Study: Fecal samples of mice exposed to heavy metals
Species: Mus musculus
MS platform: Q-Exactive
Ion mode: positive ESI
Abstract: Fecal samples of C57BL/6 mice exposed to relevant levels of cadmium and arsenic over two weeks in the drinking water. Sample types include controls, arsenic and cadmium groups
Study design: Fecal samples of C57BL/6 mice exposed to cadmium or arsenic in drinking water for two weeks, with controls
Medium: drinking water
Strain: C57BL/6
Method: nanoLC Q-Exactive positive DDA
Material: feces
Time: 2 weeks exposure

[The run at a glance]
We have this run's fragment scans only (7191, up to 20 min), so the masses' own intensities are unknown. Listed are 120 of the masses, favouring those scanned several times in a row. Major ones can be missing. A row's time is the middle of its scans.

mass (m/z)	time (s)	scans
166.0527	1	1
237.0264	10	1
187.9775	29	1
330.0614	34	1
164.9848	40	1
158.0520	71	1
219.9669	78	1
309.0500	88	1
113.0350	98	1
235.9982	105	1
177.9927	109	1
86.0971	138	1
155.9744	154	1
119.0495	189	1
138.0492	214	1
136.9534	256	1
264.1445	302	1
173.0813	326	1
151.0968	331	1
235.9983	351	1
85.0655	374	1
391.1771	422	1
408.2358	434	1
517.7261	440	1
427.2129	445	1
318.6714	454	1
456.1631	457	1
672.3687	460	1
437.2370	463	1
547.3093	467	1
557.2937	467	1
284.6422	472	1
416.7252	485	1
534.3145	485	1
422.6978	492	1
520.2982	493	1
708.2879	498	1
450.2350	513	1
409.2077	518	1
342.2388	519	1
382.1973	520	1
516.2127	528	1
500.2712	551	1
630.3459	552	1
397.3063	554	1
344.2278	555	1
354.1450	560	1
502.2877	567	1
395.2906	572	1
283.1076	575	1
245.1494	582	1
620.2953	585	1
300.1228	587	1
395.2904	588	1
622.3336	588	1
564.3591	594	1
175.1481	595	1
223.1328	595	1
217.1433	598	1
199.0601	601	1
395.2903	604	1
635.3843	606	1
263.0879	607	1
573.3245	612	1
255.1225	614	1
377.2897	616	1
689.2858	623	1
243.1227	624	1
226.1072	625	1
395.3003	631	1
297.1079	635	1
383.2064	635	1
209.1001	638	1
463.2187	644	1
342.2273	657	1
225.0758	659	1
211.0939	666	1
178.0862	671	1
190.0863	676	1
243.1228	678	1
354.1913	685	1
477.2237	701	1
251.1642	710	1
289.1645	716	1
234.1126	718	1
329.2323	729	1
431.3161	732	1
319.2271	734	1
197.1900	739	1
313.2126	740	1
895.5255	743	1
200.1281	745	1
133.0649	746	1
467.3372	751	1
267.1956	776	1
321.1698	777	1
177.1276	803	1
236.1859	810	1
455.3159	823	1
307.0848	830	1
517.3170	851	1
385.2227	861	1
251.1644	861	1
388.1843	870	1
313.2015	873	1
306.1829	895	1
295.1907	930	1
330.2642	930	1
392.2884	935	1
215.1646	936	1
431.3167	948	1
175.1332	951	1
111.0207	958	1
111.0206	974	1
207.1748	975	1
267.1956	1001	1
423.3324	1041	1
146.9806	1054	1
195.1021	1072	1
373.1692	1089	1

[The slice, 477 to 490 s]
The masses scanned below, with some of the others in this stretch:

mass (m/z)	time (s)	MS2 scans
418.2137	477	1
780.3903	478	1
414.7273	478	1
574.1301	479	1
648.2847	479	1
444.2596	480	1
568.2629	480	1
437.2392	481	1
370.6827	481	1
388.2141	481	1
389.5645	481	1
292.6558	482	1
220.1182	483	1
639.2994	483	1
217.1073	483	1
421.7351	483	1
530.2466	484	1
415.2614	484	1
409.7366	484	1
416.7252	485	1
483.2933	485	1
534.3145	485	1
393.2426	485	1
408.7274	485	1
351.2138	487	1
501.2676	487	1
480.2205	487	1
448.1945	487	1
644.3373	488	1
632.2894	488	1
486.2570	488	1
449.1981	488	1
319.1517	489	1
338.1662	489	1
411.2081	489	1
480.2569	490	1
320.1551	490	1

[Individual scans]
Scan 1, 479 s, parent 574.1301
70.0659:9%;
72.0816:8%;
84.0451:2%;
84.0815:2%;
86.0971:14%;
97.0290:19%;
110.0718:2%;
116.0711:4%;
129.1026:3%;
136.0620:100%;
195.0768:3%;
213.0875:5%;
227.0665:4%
Likely formula C19H24N7O12P ([M+H]+, ion C19H25N7O12P+). Estimated probability 0.94.
Structure candidates for C19H24N7O12P [M+H]+, most likely first: Nc1ncnc2c1ncn2C1OC(CO)C(OP(=O)(O)OCC2OC(n3ccc(=O)[nH]c3=O)C(O)C2O)C1O, p=0.25; Uridylyladenosine, Nc1ncnc2c1ncn2C1OC(COP(=O)(O)OC2C(CO)OC(n3ccc(=O)[nH]c3=O)C2O)C(O)C1O, p=0.17; something else, p=0.58
Peak formulas, by exact mass: 70.0659: C4H8N+; 72.0816: C4H10N+; 86.0971: C5H12N+; 97.0290: C5H5O2+

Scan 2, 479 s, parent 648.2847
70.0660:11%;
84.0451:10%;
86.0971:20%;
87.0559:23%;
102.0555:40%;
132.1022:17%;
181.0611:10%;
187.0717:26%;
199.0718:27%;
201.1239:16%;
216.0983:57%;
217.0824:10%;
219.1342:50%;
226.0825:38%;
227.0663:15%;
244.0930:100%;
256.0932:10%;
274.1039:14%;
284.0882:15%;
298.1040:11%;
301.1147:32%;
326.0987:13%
Likely formula C25H41N7O13 ([M+H]+, ion C25H42N7O13+). Estimated probability 0.99. Class: Carboxylic acids and derivatives.
Peak formulas, by exact mass: 70.0660: C4H8N+; 84.0451: C4H6NO+; 86.0971: C5H12N+; 87.0559: C3H7N2O+; 102.0555: C4H8NO2+; 132.1022: C6H14NO2+; 181.0611: C8H9N2O3+; 187.0717: C7H11N2O4+; 199.0718: C8H11N2O4+; 201.1239: C9H17N2O3+; 216.0983: C8H14N3O4+; 217.0824: C8H13N2O5+; 219.1342: C9H19N2O4+; 226.0825: C9H12N3O4+; 227.0663: C9H11N2O5+; 244.0930: C9H14N3O5+; 256.0932: C10H14N3O5+; 274.1039: C10H16N3O6+; 284.0882: C11H14N3O6+; 298.1040: C12H16N3O6+

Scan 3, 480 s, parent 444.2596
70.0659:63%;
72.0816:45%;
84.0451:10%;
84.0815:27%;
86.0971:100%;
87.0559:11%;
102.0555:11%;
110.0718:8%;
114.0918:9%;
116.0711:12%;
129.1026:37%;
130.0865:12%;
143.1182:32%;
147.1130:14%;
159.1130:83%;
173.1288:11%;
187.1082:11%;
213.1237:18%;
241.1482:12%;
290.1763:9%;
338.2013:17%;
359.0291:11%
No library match. Formula: undetermined. Fragments with one fitting formula: 147.1130 C6H15N2O2+, 116.0711 C5H10NO2+, 114.0918 C6H12NO+, 110.0718 C5H8N3+, 102.0555 C4H8NO2+, 87.0559 C3H7N2O+, 86.0971 C5H12N+, 84.0815 C5H10N+, 84.0451 C4H6NO+, 72.0816 C4H10N+, 70.0659 C4H8N+. Possible markers: 86.0971 (leucine or isoleucine immonium), 84.0815 (lysine or pipecolate immonium), 70.0659 (proline immonium).

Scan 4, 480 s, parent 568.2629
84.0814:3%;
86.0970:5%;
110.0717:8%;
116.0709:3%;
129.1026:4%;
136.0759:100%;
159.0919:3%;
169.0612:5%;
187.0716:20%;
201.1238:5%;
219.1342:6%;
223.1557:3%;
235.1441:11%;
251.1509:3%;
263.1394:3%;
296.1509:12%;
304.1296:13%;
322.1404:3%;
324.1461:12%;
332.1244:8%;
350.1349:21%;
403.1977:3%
Likely formula C25H37N5O10 ([M+H]+, ion C25H38N5O10+). Estimated probability 0.89.
Structure candidates for C25H37N5O10 [M+H]+, most likely first: CC(C)C(NC(=O)C(Cc1ccc(O)cc1)NC(=O)CNC(=O)C(N)CCC(=O)O)C(=O)NC(C(=O)O)C(C)O (in silico), p=0.13; something else, p=0.87
Peak formulas, by exact mass: 86.0970: C5H12N+; 110.0717: C5H8N3+; 136.0759: C8H10NO+; 169.0612: C7H9N2O3+; 187.0716: C7H11N2O4+; 201.1238: C9H17N2O3+; 219.1342: C9H19N2O4+; 304.1296: C15H18N3O4+; 324.1461: C16H22NO6+; 332.1244: C16H18N3O5+; 350.1349: C16H20N3O6+

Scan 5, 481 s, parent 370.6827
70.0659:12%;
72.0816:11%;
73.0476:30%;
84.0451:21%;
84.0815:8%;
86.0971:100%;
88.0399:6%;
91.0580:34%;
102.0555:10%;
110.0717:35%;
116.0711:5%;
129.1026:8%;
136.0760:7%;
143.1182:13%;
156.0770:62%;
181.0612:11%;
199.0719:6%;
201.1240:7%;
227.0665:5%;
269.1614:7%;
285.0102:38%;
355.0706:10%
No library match. Formula: undetermined. Fragments with one fitting formula: 156.0770 C6H10N3O2+, 116.0711 C5H10NO2+, 110.0717 C5H8N3+, 102.0555 C4H8NO2+, 88.0399 C3H6NO2+, 86.0971 C5H12N+, 84.0815 C5H10N+, 84.0451 C4H6NO+, 72.0816 C4H10N+, 70.0659 C4H8N+. Possible markers: 110.0717 (histidine immonium), 86.0971 (leucine or isoleucine immonium), 84.0451 (glutamate or glutamine fragment).

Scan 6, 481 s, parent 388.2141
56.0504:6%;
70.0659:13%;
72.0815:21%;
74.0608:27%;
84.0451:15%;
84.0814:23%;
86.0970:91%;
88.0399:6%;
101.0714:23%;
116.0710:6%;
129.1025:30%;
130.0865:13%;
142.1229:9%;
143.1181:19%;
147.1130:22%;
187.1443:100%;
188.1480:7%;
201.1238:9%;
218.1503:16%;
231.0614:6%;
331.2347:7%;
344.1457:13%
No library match. Formula: undetermined. Fragments with one fitting formula: 147.1130 C6H15N2O2+, 116.0710 C5H10NO2+, 101.0714 C4H9N2O+, 88.0399 C3H6NO2+, 86.0970 C5H12N+, 84.0814 C5H10N+, 84.0451 C4H6NO+, 74.0608 C3H8NO+, 72.0815 C4H10N+, 70.0659 C4H8N+, 56.0504 C3H6N+. Possible markers: 86.0970 (leucine or isoleucine immonium), 84.0814 (lysine or pipecolate immonium), 84.0451 (glutamate or glutamine fragment).

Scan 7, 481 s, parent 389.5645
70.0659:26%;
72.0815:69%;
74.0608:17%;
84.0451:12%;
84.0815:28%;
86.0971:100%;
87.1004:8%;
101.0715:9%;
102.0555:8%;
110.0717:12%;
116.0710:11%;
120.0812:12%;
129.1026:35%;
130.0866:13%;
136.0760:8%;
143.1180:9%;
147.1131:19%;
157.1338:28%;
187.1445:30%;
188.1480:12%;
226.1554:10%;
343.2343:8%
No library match. Formula: undetermined. Fragments with one fitting formula: 147.1131 C6H15N2O2+, 120.0812 C8H10N+, 116.0710 C5H10NO2+, 110.0717 C5H8N3+, 102.0555 C4H8NO2+, 101.0715 C4H9N2O+, 86.0971 C5H12N+, 84.0815 C5H10N+, 84.0451 C4H6NO+, 74.0608 C3H8NO+, 72.0815 C4H10N+, 70.0659 C4H8N+. Possible markers: 86.0971 (leucine or isoleucine immonium), 84.0815 (lysine or pipecolate immonium), 70.0659 (proline immonium).

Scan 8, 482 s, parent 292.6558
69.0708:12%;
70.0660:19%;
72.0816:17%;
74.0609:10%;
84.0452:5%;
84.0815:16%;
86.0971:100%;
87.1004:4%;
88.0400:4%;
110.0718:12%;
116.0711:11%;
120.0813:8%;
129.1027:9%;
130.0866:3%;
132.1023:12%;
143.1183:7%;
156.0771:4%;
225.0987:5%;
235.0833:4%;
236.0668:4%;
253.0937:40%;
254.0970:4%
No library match. Formula: undetermined. Fragments with one fitting formula: 86.0971 C5H12N+, 84.0815 C5H10N+, 74.0609 C3H8NO+, 72.0816 C4H10N+, 70.0660 C4H8N+, 69.0708 C5H9+. Possible markers: 86.0971 (leucine or isoleucine immonium), 84.0815 (lysine or pipecolate immonium), 70.0660 (proline immonium).

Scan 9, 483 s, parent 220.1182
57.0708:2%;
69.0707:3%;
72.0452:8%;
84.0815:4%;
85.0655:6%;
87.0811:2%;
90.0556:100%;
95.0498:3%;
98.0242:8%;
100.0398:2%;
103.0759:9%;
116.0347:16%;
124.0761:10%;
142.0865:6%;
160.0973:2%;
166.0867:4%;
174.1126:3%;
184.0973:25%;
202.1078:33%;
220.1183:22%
Putatively pantothenic acid (C9H17NO5, [M+H]+): CC(C)(CO)C(O)C(=O)NCCC(=O)O. Belongs to Organic oxygen compounds / Organooxygen compounds.
Peak formulas, by exact mass: 57.0708: C4H9+; 69.0707: C5H9+; 72.0452: C3H6NO+; 85.0655: C5H9O+; 87.0811: C5H11O+; 90.0556: C3H8NO2+; 95.0498: C6H7O+; 98.0242: C4H4NO2+; 100.0398: C4H6NO2+; 103.0759: C5H11O2+ (piece *C(O)C(C)(C)CO); 116.0347: C4H6NO3+ (piece *C(=O)NCCC(=O)O); 124.0761: C7H10NO+; 142.0865: C7H12NO2+ (loss of C2H6O3); 160.0973: C7H14NO3+ (piece *CNC(=O)C(O)C(C)(C)CO); 166.0867: C9H12NO2+ (loss of 3 H2O); 174.1126: C8H16NO3+ (loss of CH2O2); 184.0973: C9H14NO3+ (loss of 2 H2O); 202.1078: C9H16NO4+ (loss of H2O); 220.1183: C9H18NO5+ precursor

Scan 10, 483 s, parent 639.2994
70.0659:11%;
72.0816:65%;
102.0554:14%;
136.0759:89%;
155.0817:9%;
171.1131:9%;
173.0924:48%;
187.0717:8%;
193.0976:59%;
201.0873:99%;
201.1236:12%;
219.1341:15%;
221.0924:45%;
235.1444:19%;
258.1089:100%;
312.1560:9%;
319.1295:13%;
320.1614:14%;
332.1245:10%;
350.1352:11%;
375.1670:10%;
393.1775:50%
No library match. Formula: undetermined. Fragments with one fitting formula: 173.0924 C7H13N2O3+, 102.0554 C4H8NO2+, 72.0816 C4H10N+, 70.0659 C4H8N+.

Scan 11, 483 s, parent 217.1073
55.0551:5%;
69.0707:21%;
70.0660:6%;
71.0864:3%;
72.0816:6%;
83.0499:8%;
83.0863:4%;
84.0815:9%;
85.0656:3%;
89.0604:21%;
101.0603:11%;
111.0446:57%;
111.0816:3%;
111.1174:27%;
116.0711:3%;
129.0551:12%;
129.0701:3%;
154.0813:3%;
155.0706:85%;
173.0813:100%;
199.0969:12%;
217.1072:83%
Likely formula C10H16O5 ([M+H]+, ion C10H17O5+). Estimated probability 0.80.
Structure candidates, most likely first: Lactone G (AA-DEG), O=C1CCCCC(=O)OCCOCCO1 as [M+H]+, p=0.38; bis(2-hydroxyethyl) hexanedioate, O=C(CCCCC(=O)OCCO)OCCO as [M+H-H2O]+, p=0.08; something else, p=0.54
Peak formulas, by exact mass: 55.0551: C4H7+; 69.0707: C5H9+; 83.0499: C5H7O+; 89.0604: C4H9O2+; 101.0603: C5H9O2+; 111.0446: C6H7O2+; 111.1174: C8H15+; 129.0551: C6H9O3+ (loss of C4H8O2); 155.0706: C8H11O3+ (loss of C2H6O2); 173.0813: C8H13O4+ (loss of C2H4O); 199.0969: C10H15O4+ (loss of H2O); 217.1072: C10H17O5+ precursor

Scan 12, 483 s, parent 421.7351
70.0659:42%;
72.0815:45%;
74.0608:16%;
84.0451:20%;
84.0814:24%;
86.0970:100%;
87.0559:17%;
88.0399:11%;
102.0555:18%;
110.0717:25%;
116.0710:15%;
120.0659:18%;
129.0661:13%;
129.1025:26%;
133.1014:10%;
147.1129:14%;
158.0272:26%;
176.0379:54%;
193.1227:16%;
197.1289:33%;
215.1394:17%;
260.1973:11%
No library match. Formula: undetermined. Fragments with one fitting formula: 147.1129 C6H15N2O2+, 133.1014 C10H13+, 129.0661 C5H9N2O2+, 120.0659 C4H10NO3+, 116.0710 C5H10NO2+, 110.0717 C5H8N3+, 102.0555 C4H8NO2+, 88.0399 C3H6NO2+, 87.0559 C3H7N2O+, 86.0970 C5H12N+, 84.0814 C5H10N+, 84.0451 C4H6NO+, 74.0608 C3H8NO+, 72.0815 C4H10N+, 70.0659 C4H8N+. Possible markers: 110.0717 (histidine immonium), 86.0970 (leucine or isoleucine immonium), 84.0814 (lysine or pipecolate immonium).

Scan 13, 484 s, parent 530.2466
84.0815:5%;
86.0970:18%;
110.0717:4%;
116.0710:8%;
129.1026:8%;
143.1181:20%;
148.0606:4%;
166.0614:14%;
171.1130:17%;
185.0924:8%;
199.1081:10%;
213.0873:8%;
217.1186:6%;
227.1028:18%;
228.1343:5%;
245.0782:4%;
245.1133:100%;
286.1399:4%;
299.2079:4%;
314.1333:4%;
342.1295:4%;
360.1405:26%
Likely formula C22H35N5O10 ([M+H]+, ion C22H36N5O10+). Estimated probability 0.97. Class: Polypeptides.
Peak formulas, by exact mass: 84.0815: C5H10N+; 86.0970: C5H12N+; 116.0710: C5H10NO2+; 129.1026: C6H13N2O+; 143.1181: C7H15N2O+; 148.0606: C5H10NO4+; 166.0614: C7H8N3O2+; 171.1130: C8H15N2O2+; 185.0924: C8H13N2O3+; 199.1081: C9H15N2O3+; 213.0873: C9H13N2O4+; 217.1186: C9H17N2O4+; 227.1028: C10H15N2O4+; 228.1343: C10H18N3O3+; 245.1133: C10H17N2O5+; 286.1399: C12H20N3O5+; 360.1405: C14H22N3O8+

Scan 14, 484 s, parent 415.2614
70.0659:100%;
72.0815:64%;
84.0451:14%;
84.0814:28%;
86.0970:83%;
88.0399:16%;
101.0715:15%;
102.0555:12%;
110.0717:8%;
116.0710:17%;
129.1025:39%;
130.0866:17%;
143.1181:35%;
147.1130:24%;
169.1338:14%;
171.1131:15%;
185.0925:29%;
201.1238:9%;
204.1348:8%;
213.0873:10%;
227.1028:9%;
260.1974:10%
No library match. Ranked ion formulas (unconfirmed): C24H35N2O4+ 0.11. Fragments with one fitting formula: 147.1130 C6H15N2O2+, 116.0710 C5H10NO2+, 110.0717 C5H8N3+, 102.0555 C4H8NO2+, 101.0715 C4H9N2O+, 88.0399 C3H6NO2+, 86.0970 C5H12N+, 84.0814 C5H10N+, 84.0451 C4H6NO+, 72.0815 C4H10N+, 70.0659 C4H8N+. Possible markers: 86.0970 (leucine or isoleucine immonium), 84.0814 (lysine or pipecolate immonium), 70.0659 (proline immonium).

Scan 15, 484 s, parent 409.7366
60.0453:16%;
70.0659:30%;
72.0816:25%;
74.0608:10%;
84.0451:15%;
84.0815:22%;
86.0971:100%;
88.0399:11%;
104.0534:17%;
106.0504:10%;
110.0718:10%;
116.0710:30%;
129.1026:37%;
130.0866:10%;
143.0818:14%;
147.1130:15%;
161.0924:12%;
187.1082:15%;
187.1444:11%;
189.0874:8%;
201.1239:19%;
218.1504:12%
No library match. Formula: undetermined. Fragments with one fitting formula: 161.0924 C6H13N2O3+, 147.1130 C6H15N2O2+, 143.0818 C6H11N2O2+, 116.0710 C5H10NO2+, 110.0718 C5H8N3+, 106.0504 C3H8NO3+, 88.0399 C3H6NO2+, 86.0971 C5H12N+, 84.0815 C5H10N+, 84.0451 C4H6NO+, 74.0608 C3H8NO+, 72.0816 C4H10N+, 70.0659 C4H8N+, 60.0453 C2H6NO+. Possible markers: 86.0971 (leucine or isoleucine immonium), 84.0815 (lysine or pipecolate immonium), 84.0451 (glutamate or glutamine fragment).

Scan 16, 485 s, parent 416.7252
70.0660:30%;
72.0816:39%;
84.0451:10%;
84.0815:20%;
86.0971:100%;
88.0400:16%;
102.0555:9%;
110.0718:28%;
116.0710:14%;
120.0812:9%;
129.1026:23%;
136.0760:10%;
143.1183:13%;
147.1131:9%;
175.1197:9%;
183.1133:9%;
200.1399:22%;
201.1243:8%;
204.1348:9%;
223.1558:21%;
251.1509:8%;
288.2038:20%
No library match. Formula: undetermined. Fragments with one fitting formula: 147.1131 C6H15N2O2+, 120.0812 C8H10N+, 116.0710 C5H10NO2+, 110.0718 C5H8N3+, 102.0555 C4H8NO2+, 88.0400 C3H6NO2+, 86.0971 C5H12N+, 84.0815 C5H10N+, 84.0451 C4H6NO+, 72.0816 C4H10N+, 70.0660 C4H8N+. Possible markers: 110.0718 (histidine immonium), 86.0971 (leucine or isoleucine immonium), 84.0815 (lysine or pipecolate immonium).

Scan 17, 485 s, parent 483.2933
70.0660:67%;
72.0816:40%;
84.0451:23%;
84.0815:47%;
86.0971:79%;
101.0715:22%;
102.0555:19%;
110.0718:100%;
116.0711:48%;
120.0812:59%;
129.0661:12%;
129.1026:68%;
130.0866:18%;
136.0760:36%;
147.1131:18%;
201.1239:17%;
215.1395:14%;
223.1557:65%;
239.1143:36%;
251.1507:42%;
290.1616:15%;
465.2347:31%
Ion formula probably C22H39N6O6+. Another ion of the same compound would help confirm this. Estimated probability 0.81.
Peak formulas, by exact mass: 70.0660: C4H8N+; 72.0816: C4H10N+; 84.0451: C4H6NO+; 84.0815: C5H10N+; 86.0971: C5H12N+; 101.0715: C4H9N2O+; 102.0555: C4H8NO2+; 110.0718: C5H8N3+; 116.0711: C5H10NO2+; 120.0812: C8H10N+; 129.0661: C5H9N2O2+; 129.1026: C6H13N2O+; 130.0866: C6H12NO2+; 136.0760: C8H10NO+; 147.1131: C6H15N2O2+; 201.1239: C9H17N2O3+; 215.1395: C10H19N2O3+; 239.1143: C10H15N4O3+

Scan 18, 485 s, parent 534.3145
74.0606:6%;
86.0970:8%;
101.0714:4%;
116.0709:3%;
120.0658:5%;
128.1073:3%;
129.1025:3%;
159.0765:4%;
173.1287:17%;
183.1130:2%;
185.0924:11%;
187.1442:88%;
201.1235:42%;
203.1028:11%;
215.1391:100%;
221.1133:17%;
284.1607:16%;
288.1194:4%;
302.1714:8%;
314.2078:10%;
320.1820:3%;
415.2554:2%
Likely formula C23H43N5O9 ([M+H]+, ion C23H44N5O9+). Estimated probability 0.97. Class: Carboxylic acids and derivatives.
Peak formulas, by exact mass: 74.0606: C3H8NO+; 86.0970: C5H12N+; 101.0714: C4H9N2O+; 120.0658: C4H10NO3+; 159.0765: C6H11N2O3+; 173.1287: C8H17N2O2+; 185.0924: C8H13N2O3+; 187.1442: C9H19N2O2+; 201.1235: C9H17N2O3+; 203.1028: C8H15N2O4+; 215.1391: C10H19N2O3+; 221.1133: C8H17N2O5+; 284.1607: C13H22N3O4+; 288.1194: C11H18N3O6+; 302.1714: C13H24N3O5+; 314.2078: C15H28N3O4+

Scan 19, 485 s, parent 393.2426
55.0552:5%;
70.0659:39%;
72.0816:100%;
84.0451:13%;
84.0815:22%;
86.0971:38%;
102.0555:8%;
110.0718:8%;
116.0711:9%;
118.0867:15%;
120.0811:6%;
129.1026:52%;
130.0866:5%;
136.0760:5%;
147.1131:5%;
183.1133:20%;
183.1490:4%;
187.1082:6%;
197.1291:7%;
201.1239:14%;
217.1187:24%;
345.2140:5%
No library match. Ranked ion formulas (unconfirmed): C18H37N2O5S+ 0.11. Fragments with one fitting formula: 147.1131 C6H15N2O2+, 120.0811 C8H10N+, 118.0867 C5H12NO2+, 116.0711 C5H10NO2+, 110.0718 C5H8N3+, 102.0555 C4H8NO2+, 86.0971 C5H12N+, 84.0815 C5H10N+, 84.0451 C4H6NO+, 72.0816 C4H10N+, 70.0659 C4H8N+, 55.0552 C4H7+. Possible markers: 86.0971 (leucine or isoleucine immonium), 84.0815 (lysine or pipecolate immonium), 70.0659 (proline immonium).

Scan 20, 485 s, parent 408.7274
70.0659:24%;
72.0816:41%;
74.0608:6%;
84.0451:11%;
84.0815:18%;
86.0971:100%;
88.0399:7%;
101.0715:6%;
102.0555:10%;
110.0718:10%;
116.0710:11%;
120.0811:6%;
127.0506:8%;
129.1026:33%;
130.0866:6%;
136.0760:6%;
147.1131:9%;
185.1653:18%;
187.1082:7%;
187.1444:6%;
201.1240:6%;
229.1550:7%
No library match. Formula: undetermined. Fragments with one fitting formula: 147.1131 C6H15N2O2+, 127.0506 C5H7N2O2+, 120.0811 C8H10N+, 116.0710 C5H10NO2+, 110.0718 C5H8N3+, 102.0555 C4H8NO2+, 101.0715 C4H9N2O+, 88.0399 C3H6NO2+, 86.0971 C5H12N+, 84.0815 C5H10N+, 84.0451 C4H6NO+, 74.0608 C3H8NO+, 72.0816 C4H10N+, 70.0659 C4H8N+. Possible markers: 86.0971 (leucine or isoleucine immonium), 84.0815 (lysine or pipecolate immonium), 70.0659 (proline immonium).

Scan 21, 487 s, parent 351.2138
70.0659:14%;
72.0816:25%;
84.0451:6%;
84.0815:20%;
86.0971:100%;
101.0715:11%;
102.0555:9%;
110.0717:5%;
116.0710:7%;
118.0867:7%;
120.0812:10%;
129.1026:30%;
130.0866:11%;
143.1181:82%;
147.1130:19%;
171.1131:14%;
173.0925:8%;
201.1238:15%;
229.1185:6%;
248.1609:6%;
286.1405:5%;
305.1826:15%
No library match. Ranked ion formulas (unconfirmed): C15H31N2O7+ 0.14. Fragments with one fitting formula: 173.0925 C7H13N2O3+, 147.1130 C6H15N2O2+, 120.0812 C8H10N+, 118.0867 C5H12NO2+, 116.0710 C5H10NO2+, 110.0717 C5H8N3+, 102.0555 C4H8NO2+, 101.0715 C4H9N2O+, 86.0971 C5H12N+, 84.0815 C5H10N+, 84.0451 C4H6NO+, 72.0816 C4H10N+, 70.0659 C4H8N+. Possible markers: 86.0971 (leucine or isoleucine immonium), 84.0815 (lysine or pipecolate immonium).

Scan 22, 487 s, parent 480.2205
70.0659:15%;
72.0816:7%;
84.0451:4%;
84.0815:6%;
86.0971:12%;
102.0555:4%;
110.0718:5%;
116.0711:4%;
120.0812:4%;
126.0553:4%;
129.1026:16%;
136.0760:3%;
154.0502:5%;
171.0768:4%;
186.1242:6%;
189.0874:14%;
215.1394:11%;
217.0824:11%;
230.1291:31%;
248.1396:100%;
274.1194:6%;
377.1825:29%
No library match. Ranked ion formulas (unconfirmed): C19H34N3O11+ 0.11. Fragments with one fitting formula: 110.0718 C5H8N3+, 86.0971 C5H12N+, 84.0815 C5H10N+, 72.0816 C4H10N+, 70.0659 C4H8N+.

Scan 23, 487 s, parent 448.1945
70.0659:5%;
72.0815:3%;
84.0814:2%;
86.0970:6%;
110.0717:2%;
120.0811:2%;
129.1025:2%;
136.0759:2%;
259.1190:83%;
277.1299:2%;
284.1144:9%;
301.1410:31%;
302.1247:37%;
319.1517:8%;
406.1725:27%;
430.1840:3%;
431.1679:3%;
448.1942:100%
[M+H]+ of C19H25N7O6; best candidate, uncertain: NC1=NC2NCC(CNc3ccc(C(=O)NC(CCC(=O)O)C(=O)O)cc3)NC2C(=O)N1. Estimated probability 0.57.
Structure candidates for C19H25N7O6 [M+H]+, most likely first: NC1=NC2NCC(CNc3ccc(C(=O)NC(CCC(=O)O)C(=O)O)cc3)NC2C(=O)N1, p=0.57; something else, p=0.43
Peak formulas, by exact mass: 70.0659: C4H8N+; 72.0815: C4H10N+; 86.0970: C5H12N+; 302.1247: C14H16N5O3+; 319.1517: C14H19N6O3+; 406.1725: C18H24N5O6+ (loss of CH2N2); 448.1942: C19H26N7O6+ precursor

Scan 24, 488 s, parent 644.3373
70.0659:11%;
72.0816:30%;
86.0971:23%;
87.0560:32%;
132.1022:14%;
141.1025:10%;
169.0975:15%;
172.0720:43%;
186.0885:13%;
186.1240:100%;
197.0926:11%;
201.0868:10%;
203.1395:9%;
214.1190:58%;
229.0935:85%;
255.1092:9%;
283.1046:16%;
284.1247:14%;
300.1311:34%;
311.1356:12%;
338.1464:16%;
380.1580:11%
Likely formula C26H45N9O10 ([M+H]+, ion C26H46N9O10+). Estimated probability 0.86.
Peak formulas, by exact mass: 70.0659: C4H8N+; 72.0816: C4H10N+; 86.0971: C5H12N+; 87.0560: C3H7N2O+; 132.1022: C6H14NO2+; 141.1025: C7H13N2O+; 169.0975: C8H13N2O2+; 172.0720: C6H10N3O3+; 186.0885: C7H12N3O3+; 186.1240: C8H16N3O2+; 197.0926: C9H13N2O3+; 203.1395: C9H19N2O3+; 214.1190: C9H16N3O3+; 284.1247: C12H18N3O5+

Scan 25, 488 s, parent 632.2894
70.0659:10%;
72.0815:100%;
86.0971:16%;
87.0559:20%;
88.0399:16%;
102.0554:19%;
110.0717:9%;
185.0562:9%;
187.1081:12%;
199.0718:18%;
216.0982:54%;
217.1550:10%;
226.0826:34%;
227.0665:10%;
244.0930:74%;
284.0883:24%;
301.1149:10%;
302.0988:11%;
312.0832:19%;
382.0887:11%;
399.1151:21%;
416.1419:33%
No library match. Formula: undetermined. Fragments with one fitting formula: 110.0717 C5H8N3+, 102.0554 C4H8NO2+, 88.0399 C3H6NO2+, 87.0559 C3H7N2O+, 86.0971 C5H12N+, 72.0815 C4H10N+, 70.0659 C4H8N+. Possible markers: 86.0971 (leucine or isoleucine immonium).

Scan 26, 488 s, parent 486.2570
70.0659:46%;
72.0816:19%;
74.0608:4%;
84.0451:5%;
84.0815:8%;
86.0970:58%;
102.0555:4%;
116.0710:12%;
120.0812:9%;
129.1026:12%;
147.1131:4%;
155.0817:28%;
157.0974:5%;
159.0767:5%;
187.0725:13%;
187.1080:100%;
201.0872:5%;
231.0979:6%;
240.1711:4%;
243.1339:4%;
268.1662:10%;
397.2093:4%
Likely formula C21H35N5O8 ([M+H]+, ion C21H36N5O8+). Estimated probability 0.73.
Peak formulas, by exact mass: 70.0659: C4H8N+; 72.0816: C4H10N+; 74.0608: C3H8NO+; 84.0451: C4H6NO+; 84.0815: C5H10N+; 86.0970: C5H12N+; 102.0555: C4H8NO2+; 116.0710: C5H10NO2+; 120.0812: C8H10N+; 129.1026: C6H13N2O+; 147.1131: C6H15N2O2+; 155.0817: C7H11N2O2+; 157.0974: C7H13N2O2+; 159.0767: C6H11N2O3+; 187.0725: C7H11N2O4+; 187.1080: C8H15N2O3+; 201.0872: C8H13N2O4+; 231.0979: C9H15N2O5+; 240.1711: C12H22N3O2+; 268.1662: C13H22N3O3+; 397.2093: C18H29N4O6+ (loss of C3H7NO2)

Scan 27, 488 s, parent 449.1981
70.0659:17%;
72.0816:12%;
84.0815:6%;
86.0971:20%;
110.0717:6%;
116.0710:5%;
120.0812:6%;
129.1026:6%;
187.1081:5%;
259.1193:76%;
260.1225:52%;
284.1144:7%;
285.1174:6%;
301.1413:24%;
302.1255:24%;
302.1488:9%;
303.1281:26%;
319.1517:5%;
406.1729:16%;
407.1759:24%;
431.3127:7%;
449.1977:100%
[M+H]+ of C19H25N7O6; best candidate, uncertain: NC1=NC2NCC(CNc3ccc(C(=O)NC(CCC(=O)O)C(=O)O)cc3)NC2C(=O)N1. Estimated probability 0.52. Class: Carboxylic acids and derivatives. The selected precursor is its M+1 isotope peak.

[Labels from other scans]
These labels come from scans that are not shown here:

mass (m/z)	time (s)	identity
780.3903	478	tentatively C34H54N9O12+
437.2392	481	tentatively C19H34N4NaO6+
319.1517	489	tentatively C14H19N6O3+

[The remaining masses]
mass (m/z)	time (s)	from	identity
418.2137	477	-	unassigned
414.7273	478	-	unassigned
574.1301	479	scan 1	probably C19H24N7O12P [M+H]+
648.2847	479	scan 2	probably C25H41N7O13 [M+H]+
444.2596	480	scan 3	unassigned
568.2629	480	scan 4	probably C25H37N5O10 [M+H]+
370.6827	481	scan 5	unassigned
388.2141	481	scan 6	unassigned
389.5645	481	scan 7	unassigned
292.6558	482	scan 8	unassigned
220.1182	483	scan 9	putatively pantothenic acid, C9H17NO5 [M+H]+
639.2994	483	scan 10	unassigned
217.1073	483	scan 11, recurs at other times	probably C10H16O5 [M+H]+ (perhaps background, or a peak's tail)
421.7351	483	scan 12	unassigned
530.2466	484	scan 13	probably C22H35N5O10 [M+H]+
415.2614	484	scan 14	unassigned
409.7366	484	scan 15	unassigned
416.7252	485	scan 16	unassigned
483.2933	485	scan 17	tentatively C22H39N6O6+
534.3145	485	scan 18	probably C23H43N5O9 [M+H]+
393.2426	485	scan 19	unassigned
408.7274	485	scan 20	unassigned
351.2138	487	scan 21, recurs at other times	unassigned (perhaps background, or a peak's tail)
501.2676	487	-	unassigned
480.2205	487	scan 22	unassigned
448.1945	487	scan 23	tentatively NC1=NC2NCC(CNc3ccc(C(=O)NC(CCC(=O)O)C(=O)O)cc3)NC2C(=O)N1, C19H25N7O6 [M+H]+
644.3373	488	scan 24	probably C26H45N9O10 [M+H]+
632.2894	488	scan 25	unassigned
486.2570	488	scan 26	probably C21H35N5O8 [M+H]+
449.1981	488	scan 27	perhaps an isotope peak of C19H26N7O6+
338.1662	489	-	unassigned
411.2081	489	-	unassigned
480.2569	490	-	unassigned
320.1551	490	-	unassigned